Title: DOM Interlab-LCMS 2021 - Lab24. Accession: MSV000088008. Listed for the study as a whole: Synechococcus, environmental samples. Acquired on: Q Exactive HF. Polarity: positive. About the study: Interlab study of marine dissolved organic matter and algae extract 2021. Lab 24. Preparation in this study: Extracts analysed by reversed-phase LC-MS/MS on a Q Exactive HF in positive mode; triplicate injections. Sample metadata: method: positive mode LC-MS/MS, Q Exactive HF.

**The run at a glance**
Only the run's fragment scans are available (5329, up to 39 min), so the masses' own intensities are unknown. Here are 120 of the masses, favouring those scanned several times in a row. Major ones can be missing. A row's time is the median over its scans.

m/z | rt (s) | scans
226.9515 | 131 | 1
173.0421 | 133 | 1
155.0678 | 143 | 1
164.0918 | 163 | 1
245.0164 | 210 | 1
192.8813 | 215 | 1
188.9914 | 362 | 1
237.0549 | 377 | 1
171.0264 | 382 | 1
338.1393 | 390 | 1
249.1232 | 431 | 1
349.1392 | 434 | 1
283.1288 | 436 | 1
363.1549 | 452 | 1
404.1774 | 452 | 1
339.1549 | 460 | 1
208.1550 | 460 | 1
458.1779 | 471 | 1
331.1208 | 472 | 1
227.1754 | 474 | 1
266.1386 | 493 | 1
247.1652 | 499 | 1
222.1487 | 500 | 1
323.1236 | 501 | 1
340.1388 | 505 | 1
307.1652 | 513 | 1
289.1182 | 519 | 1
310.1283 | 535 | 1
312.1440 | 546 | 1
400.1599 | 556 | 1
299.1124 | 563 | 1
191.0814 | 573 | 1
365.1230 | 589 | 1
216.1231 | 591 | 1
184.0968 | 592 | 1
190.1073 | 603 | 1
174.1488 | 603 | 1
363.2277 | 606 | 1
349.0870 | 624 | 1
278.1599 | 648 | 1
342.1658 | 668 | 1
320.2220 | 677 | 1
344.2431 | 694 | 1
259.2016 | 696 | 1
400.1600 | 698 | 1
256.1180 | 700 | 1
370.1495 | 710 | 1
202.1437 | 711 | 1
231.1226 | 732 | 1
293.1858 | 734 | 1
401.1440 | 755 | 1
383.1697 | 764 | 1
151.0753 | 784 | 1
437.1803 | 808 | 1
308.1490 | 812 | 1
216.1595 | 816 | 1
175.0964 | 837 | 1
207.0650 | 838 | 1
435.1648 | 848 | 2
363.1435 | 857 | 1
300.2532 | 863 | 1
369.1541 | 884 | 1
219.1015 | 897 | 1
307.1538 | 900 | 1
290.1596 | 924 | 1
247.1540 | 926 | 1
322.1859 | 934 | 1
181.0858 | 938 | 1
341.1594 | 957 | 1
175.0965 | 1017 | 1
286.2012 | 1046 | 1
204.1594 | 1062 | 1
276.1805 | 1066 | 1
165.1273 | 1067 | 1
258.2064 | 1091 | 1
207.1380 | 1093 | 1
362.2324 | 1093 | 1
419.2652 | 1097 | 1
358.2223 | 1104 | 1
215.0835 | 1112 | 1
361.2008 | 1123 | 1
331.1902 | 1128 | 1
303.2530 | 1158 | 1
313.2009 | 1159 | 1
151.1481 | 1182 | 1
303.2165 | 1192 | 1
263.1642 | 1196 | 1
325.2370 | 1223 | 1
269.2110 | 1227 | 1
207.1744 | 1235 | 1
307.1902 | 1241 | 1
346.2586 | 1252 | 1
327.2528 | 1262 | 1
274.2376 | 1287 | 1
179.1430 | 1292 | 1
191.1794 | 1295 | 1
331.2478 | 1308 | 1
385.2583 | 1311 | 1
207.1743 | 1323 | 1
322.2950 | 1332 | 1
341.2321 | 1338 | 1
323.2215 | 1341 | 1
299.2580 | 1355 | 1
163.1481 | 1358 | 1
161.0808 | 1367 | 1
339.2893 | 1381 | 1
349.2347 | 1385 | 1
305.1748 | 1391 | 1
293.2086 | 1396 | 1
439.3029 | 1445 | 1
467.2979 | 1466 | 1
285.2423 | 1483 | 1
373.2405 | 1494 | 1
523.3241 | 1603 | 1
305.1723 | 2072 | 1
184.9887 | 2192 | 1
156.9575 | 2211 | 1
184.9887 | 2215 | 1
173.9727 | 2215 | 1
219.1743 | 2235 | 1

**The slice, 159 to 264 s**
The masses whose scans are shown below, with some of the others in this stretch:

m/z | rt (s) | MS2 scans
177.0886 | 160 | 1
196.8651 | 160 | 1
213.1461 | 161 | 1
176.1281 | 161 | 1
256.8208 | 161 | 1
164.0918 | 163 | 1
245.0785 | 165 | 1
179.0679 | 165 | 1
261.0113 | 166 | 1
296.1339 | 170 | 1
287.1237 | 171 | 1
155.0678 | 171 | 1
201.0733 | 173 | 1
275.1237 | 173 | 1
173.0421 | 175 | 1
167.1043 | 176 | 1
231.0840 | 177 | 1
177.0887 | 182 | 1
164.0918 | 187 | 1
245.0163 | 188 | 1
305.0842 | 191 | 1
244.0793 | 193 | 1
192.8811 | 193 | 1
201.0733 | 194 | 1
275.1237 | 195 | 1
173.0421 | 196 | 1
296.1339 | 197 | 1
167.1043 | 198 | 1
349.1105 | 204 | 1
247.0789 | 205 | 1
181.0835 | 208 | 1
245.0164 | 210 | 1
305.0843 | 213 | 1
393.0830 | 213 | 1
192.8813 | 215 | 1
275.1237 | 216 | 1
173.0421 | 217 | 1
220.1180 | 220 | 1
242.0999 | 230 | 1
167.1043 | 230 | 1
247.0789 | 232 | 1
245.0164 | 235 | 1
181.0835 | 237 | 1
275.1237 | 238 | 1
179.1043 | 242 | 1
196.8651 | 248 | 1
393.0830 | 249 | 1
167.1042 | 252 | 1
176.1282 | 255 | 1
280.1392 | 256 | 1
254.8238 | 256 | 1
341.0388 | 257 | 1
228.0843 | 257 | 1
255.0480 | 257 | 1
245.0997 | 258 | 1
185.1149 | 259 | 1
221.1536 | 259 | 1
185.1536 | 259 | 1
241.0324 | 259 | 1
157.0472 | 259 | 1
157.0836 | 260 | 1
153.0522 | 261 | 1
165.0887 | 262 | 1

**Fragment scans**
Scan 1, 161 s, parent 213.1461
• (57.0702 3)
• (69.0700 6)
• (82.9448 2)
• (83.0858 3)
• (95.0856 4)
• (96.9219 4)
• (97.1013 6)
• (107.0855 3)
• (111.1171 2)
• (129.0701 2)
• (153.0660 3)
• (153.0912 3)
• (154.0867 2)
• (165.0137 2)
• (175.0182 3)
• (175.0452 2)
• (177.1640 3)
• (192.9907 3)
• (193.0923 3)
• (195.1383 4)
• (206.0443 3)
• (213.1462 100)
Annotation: Ion formula C10H22NaO3+; adduct and structure open. Another ion of the same compound would help confirm this.

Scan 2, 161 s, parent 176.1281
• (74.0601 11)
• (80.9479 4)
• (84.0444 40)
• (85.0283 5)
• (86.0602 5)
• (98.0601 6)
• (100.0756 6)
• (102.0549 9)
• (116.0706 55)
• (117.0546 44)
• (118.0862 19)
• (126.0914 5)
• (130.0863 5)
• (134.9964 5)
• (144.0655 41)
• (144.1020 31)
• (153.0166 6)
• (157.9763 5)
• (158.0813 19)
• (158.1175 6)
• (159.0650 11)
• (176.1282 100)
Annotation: Ion C8H18NO3+, likely [M+H]+ of C8H17NO3; structure open. Confidence 0.87.
Fragment ions:
  74.0601 C3H8NO+
  84.0444 C4H6NO+
  85.0283 C4H5O2+
  86.0602 C4H8NO+ loss of C4H10O2
  98.0601 C5H8NO+
  100.0756 C5H10NO+ loss of C3H8O2
  102.0549 C4H8NO2+ loss of C4H10O
  116.0706 C5H10NO2+ loss of C3H8O
  117.0546 C5H9O3+ loss of C3H9N
  118.0862 C5H12NO2+ loss of C3H6O
  126.0914 C7H12NO+
  130.0863 C6H12NO2+ loss of C2H6O
  144.1020 C7H14NO2+ loss of CH4O
  158.1175 C8H16NO2+ loss of H2O
  176.1282 C8H18NO3+ (precursor)

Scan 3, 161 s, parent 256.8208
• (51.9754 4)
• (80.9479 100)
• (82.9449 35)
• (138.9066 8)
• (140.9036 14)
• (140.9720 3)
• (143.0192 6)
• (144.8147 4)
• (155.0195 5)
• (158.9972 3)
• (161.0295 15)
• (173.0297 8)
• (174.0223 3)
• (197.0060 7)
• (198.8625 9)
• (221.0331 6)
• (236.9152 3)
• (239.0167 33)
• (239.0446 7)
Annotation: Reads as inorganic or metal-containing ion. Confidence 0.80.

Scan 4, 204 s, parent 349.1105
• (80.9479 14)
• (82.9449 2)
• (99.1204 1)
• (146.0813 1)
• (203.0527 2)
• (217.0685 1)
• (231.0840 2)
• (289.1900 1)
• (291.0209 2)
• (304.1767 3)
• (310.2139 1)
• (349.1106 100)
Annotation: Neutral losses: C5H8O4 to 217.0685, C6H10O4 to 203.0527. Fragments with one fitting formula: 146.0813 C6H12NO3+.

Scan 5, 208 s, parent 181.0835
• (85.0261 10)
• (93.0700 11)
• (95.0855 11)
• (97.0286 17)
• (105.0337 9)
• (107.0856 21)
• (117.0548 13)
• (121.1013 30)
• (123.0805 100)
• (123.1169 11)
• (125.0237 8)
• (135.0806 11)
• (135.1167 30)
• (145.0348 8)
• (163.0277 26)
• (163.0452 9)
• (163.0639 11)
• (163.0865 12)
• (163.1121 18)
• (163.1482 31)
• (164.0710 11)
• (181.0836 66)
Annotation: Best ion formula, uncertain: C8H14NaO3+. Another ion of the same compound would help confirm this.

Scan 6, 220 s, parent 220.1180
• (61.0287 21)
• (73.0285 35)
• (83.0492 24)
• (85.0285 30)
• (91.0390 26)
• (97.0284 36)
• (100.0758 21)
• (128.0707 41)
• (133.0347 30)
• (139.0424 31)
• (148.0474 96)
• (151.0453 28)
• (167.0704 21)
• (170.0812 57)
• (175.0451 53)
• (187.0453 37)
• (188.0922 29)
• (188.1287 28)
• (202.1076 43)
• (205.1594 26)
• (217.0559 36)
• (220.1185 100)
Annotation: Ion C9H18NO5+, likely [M+H]+ of C9H17NO5; structure open. Confidence 0.82.
Fragment ions:
  61.0287 C2H5O2+
  73.0285 C3H5O2+
  83.0492 C5H7O+
  85.0285 C4H5O2+
  91.0390 C3H7O3+
  97.0284 C5H5O2+
  100.0758 C5H10NO+
  128.0707 C6H10NO2+ loss of C3H8O3
  167.0704 C9H11O3+ loss of 2 H2O + NH3
  170.0812 C8H12NO3+
  188.0922 C8H14NO4+ loss of CH4O
  202.1076 C9H16NO4+ loss of H2O
  220.1185 C9H18NO5+ (precursor)

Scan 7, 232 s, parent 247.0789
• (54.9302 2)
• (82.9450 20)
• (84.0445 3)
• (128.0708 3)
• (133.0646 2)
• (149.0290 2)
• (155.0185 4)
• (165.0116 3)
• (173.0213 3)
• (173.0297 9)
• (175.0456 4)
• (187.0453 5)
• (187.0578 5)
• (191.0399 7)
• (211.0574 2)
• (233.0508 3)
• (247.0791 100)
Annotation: Neutral losses: 2 H2O to 211.0574, C2H4O2 to 187.0578. Fragments with one fitting formula: 133.0646 C9H9O+, 128.0708 C6H10NO2+, 84.0445 C4H6NO+.

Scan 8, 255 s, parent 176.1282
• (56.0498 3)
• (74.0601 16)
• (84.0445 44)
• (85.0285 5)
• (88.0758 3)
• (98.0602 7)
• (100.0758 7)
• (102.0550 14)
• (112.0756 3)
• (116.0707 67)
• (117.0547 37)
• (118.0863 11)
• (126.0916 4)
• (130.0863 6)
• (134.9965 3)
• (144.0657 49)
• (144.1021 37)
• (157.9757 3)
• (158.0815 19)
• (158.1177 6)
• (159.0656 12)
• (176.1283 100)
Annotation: Ion C8H18NO3+, likely [M+H]+ of C8H17NO3; structure open. Confidence 0.87.
Fragment ions:
  56.0498 C3H6N+
  74.0601 C3H8NO+
  84.0445 C4H6NO+
  85.0285 C4H5O2+
  88.0758 C4H10NO+ loss of C4H8O2
  98.0602 C5H8NO+
  100.0758 C5H10NO+ loss of C3H8O2
  102.0550 C4H8NO2+ loss of C4H10O
  112.0756 C6H10NO+
  116.0707 C5H10NO2+ loss of C3H8O
  117.0547 C5H9O3+ loss of C3H9N
  118.0863 C5H12NO2+ loss of C3H6O
  126.0916 C7H12NO+
  130.0863 C6H12NO2+ loss of C2H6O
  144.1021 C7H14NO2+ loss of CH4O
  158.1177 C8H16NO2+ loss of H2O
  176.1283 C8H18NO3+ (precursor)

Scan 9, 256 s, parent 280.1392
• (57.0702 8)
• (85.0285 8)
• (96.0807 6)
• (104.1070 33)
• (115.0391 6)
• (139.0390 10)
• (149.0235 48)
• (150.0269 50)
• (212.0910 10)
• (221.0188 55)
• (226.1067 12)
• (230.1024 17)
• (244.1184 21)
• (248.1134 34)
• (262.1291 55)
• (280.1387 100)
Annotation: Ion C11H22NO7+, likely [M+H]+ of C11H21NO7; structure open. Confidence 0.71.
Fragment ions:
  57.0702 C4H9+
  85.0285 C4H5O2+
  96.0807 C6H10N+
  104.1070 C5H14NO+
  115.0391 C5H7O3+
  139.0390 C7H7O3+
  149.0235 C8H5O3+
  212.0910 C10H14NO4+
  226.1067 C11H16NO4+ loss of 3 H2O
  230.1024 C10H16NO5+
  244.1184 C11H18NO5+ loss of 2 H2O
  248.1134 C10H18NO6+ loss of CH4O
  262.1291 C11H20NO6+ loss of H2O
  280.1387 C11H22NO7+ (precursor)

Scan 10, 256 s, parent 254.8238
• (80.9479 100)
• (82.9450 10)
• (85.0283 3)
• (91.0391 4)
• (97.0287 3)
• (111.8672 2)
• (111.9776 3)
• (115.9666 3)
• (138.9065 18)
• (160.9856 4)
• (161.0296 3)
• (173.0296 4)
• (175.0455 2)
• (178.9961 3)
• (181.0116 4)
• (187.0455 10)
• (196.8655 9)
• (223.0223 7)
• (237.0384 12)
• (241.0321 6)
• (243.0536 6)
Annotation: Reads as salt cluster ion (Cl4Na5+). Confidence 0.97.

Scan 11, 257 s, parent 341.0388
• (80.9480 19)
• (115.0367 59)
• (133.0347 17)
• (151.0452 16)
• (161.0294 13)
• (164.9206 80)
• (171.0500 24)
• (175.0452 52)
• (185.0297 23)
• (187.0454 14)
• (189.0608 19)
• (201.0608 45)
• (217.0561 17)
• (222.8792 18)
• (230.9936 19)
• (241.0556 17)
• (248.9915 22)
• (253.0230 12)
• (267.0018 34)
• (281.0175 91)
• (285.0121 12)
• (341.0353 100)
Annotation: Neutral losses: C2H4O2 to 281.0175.

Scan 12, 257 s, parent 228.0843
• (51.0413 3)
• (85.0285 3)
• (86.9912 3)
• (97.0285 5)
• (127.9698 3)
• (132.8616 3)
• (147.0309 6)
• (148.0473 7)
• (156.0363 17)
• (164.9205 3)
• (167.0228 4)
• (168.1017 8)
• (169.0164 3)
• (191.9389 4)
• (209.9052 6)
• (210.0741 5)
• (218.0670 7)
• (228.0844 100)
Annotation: Neutral losses: H2O to 210.0741. Fragments with one fitting formula: 85.0285 C4H5O2+.

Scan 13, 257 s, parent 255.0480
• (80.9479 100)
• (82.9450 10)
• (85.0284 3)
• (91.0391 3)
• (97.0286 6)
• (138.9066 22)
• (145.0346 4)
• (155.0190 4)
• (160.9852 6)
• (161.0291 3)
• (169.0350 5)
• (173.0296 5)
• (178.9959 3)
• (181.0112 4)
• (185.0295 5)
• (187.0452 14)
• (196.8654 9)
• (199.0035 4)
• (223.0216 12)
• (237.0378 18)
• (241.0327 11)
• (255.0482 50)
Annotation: Neutral losses: H2O to 237.0378, CH4O to 223.0216. Fragments with one fitting formula: 97.0286 C5H5O2+.

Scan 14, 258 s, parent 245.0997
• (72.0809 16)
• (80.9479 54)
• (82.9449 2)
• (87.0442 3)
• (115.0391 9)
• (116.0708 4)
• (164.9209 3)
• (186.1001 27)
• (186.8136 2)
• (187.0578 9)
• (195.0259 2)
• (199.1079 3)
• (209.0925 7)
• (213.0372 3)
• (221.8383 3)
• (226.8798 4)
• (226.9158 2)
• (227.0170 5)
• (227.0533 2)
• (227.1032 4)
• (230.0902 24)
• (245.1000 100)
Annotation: Fragments with one fitting formula: 116.0708 C5H10NO2+, 87.0442 C4H7O2+, 72.0809 C4H10N+.

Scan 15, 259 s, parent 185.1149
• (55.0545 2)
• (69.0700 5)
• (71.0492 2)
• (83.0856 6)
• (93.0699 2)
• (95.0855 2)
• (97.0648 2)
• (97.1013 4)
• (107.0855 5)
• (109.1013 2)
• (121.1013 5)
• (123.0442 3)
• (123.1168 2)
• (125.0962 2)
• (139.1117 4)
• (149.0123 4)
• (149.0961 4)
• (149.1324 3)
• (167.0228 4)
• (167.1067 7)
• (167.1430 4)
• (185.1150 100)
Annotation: Best ion formula, uncertain: C8H18NaO3+. A better scan would help confirm this.

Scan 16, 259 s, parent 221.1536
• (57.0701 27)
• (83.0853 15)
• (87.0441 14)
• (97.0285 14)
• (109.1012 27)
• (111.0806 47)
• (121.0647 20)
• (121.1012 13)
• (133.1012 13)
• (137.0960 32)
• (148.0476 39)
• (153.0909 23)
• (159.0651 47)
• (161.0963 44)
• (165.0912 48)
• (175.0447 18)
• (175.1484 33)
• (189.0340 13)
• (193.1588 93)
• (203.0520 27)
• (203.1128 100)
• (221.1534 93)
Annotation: Ion C14H21O2+, likely [M+H]+ of C14H20O2; structure open. Confidence 0.78.
Fragment ions:
  57.0701 C4H9+
  83.0853 C6H11+
  87.0441 C4H7O2+
  97.0285 C5H5O2+
  109.1012 C8H13+
  111.0806 C7H11O+
  121.0647 C8H9O+
  121.1012 C9H13+
  133.1012 C10H13+ loss of C4H8O2
  137.0960 C9H13O+ loss of C5H8O
  153.0909 C9H13O2+ loss of C5H8
  161.0963 C11H13O+ loss of C3H8O
  165.0912 C10H13O2+ loss of C4H8
  175.1484 C13H19+ loss of CH2O2
  193.1588 C13H21O+ loss of CO
  221.1534 C14H21O2+ (precursor)
Ranked candidates for C14H20O2 [M+H]+:
  2,6-Di-tert-butyl-1,4-benzoquinone, CC(C)(C)C1=CC(=O)C=C(C(C)(C)C)C1=O, p=0.06
  3,5-Di-tert-butyl-o-benzoquinone, CC(C)(C)C1=CC(=O)C(=O)C(C(C)(C)C)=C1, p=0.06
  not listed, p=0.88

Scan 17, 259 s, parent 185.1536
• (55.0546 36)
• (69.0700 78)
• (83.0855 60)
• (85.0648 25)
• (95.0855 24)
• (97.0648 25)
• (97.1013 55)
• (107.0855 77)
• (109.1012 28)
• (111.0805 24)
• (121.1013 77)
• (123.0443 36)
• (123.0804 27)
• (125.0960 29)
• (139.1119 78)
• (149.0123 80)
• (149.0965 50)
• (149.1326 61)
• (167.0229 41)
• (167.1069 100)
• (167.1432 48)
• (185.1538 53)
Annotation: Ion formula C11H21O2+; adduct and structure open. Confidence 1.00.
Fragment ions:
  55.0546 C4H7+
  69.0700 C5H9+
  83.0855 C6H11+
  85.0648 C5H9O+
  95.0855 C7H11+ loss of C4H10O2
  97.0648 C6H9O+ loss of C5H12O
  97.1013 C7H13+ loss of C4H8O2
  107.0855 C8H11+
  109.1012 C8H13+ loss of C3H8O2
  111.0805 C7H11O+ loss of C4H10O
  121.1013 C9H13+
  123.0804 C8H11O+
  125.0960 C8H13O+ loss of C3H8O
  139.1119 C9H15O+ loss of C2H6O
  149.1326 C11H17+ loss of 2 H2O
  167.1432 C11H19O+ loss of H2O
  185.1538 C11H21O2+ (precursor)

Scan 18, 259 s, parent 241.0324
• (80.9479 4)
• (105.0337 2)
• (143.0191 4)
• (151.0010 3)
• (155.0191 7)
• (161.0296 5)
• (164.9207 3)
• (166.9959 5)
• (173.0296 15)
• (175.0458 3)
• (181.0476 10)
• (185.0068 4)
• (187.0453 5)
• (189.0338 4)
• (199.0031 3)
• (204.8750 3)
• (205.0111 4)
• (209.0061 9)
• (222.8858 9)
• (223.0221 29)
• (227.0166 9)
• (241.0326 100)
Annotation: Neutral losses: H2O to 223.0221, CH4O to 209.0061, 2 H2O to 205.0111.

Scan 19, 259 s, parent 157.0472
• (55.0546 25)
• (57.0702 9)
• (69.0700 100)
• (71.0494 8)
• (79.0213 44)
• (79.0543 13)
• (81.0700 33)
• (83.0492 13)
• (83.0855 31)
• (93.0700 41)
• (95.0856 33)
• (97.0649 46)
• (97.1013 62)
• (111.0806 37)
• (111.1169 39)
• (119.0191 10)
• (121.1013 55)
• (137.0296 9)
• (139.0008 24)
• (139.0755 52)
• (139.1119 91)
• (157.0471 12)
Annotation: Best ion formula, uncertain: C5H10NaO4+. Some main peaks are unassigned, so the spectrum may be mixed.

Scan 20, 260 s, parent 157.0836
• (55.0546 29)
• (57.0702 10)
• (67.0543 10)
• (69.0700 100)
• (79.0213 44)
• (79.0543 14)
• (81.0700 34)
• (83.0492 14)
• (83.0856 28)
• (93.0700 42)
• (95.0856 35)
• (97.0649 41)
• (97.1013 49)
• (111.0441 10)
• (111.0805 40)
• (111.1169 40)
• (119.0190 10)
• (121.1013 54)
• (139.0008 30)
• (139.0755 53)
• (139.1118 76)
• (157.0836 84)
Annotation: Ion C6H14NaO3+, likely [M+Na]+ of C6H14O3; structure open.

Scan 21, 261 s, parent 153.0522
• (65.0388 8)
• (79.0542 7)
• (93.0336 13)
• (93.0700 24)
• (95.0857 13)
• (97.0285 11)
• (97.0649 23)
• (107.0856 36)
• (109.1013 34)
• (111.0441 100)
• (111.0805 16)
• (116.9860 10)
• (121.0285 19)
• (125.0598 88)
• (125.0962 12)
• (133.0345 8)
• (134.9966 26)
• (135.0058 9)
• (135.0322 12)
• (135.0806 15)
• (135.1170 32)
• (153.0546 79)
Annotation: Fragments with one fitting formula: 111.0441 C6H7O2+, 97.0649 C6H9O+, 97.0285 C5H5O2+.

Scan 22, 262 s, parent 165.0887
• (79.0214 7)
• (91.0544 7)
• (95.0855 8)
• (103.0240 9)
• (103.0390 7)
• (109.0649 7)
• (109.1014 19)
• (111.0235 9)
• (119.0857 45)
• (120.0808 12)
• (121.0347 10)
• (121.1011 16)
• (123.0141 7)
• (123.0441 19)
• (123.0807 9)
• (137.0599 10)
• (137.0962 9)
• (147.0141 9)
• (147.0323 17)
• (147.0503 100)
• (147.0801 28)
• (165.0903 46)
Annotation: Fragments with one fitting formula: 147.0801 C10H11O+, 123.0807 C8H11O+, 120.0808 C8H10N+, 109.1014 C8H13+, 109.0649 C7H9O+, 103.0390 C4H7O3+, 95.0855 C7H11+, 91.0544 C7H7+.

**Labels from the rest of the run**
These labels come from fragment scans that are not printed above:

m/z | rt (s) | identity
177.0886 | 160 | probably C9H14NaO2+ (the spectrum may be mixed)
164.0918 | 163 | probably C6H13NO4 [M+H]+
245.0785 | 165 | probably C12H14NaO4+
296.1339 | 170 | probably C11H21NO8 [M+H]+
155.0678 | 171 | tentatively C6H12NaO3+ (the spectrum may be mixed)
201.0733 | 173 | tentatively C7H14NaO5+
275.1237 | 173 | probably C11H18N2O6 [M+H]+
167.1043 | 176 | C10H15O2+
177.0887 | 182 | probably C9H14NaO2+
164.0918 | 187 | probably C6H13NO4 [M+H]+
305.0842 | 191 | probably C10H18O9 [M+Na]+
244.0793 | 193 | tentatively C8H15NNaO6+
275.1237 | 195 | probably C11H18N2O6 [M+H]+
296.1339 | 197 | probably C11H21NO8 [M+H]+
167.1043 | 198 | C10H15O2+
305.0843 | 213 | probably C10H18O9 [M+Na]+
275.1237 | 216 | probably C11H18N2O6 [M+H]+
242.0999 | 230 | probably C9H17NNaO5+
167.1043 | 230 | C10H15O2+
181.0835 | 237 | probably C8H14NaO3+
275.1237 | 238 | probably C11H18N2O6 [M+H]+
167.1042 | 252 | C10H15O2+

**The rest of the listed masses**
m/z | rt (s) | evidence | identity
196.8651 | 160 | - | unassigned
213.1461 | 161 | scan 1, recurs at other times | probably C10H22NaO3+ (perhaps background, or a peak's tail)
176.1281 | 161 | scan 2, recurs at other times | probably C8H17NO3 [M+H]+ (perhaps background, or a peak's tail)
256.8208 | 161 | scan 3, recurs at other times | probably an inorganic or metal-containing ion (perhaps background, or a peak's tail)
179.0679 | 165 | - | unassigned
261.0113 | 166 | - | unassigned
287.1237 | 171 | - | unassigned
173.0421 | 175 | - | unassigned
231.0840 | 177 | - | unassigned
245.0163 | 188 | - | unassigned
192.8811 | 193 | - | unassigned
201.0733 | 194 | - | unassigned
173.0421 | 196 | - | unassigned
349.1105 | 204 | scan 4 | unassigned
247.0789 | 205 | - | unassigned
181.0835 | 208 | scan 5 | tentatively C8H14NaO3+
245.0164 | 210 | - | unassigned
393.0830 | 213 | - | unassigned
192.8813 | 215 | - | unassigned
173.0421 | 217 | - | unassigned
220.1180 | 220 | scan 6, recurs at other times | probably C9H17NO5 [M+H]+ (perhaps background, or a peak's tail)
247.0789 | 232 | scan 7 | unassigned
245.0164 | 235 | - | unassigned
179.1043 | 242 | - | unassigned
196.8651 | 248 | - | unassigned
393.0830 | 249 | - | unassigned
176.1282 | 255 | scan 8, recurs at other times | probably C8H17NO3 [M+H]+ (perhaps background, or a peak's tail)
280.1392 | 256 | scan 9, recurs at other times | probably C11H21NO7 [M+H]+ (perhaps background, or a peak's tail)
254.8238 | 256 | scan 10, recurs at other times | probably a salt cluster ion (perhaps background, or a peak's tail)
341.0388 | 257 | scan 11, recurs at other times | unassigned (perhaps background, or a peak's tail)
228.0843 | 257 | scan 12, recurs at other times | unassigned (perhaps background, or a peak's tail)
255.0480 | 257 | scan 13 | unassigned
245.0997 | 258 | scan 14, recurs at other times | unassigned (perhaps background, or a peak's tail)
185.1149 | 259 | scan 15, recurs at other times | tentatively C8H18NaO3+ (perhaps background, or a peak's tail)
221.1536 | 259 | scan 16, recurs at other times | probably C14H20O2 [M+H]+ (perhaps background, or a peak's tail)
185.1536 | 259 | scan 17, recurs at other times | C11H21O2+ (perhaps background, or a peak's tail)
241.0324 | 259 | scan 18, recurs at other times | unassigned (perhaps background, or a peak's tail)
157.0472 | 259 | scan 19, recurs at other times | tentatively C5H10NaO4+ (the spectrum may be mixed) (perhaps background, or a peak's tail)
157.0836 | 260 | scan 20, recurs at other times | probably C6H14O3 [M+Na]+ (perhaps background, or a peak's tail)
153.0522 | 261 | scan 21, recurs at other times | unassigned (perhaps background, or a peak's tail)
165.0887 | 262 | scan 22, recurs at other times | unassigned (perhaps background, or a peak's tail)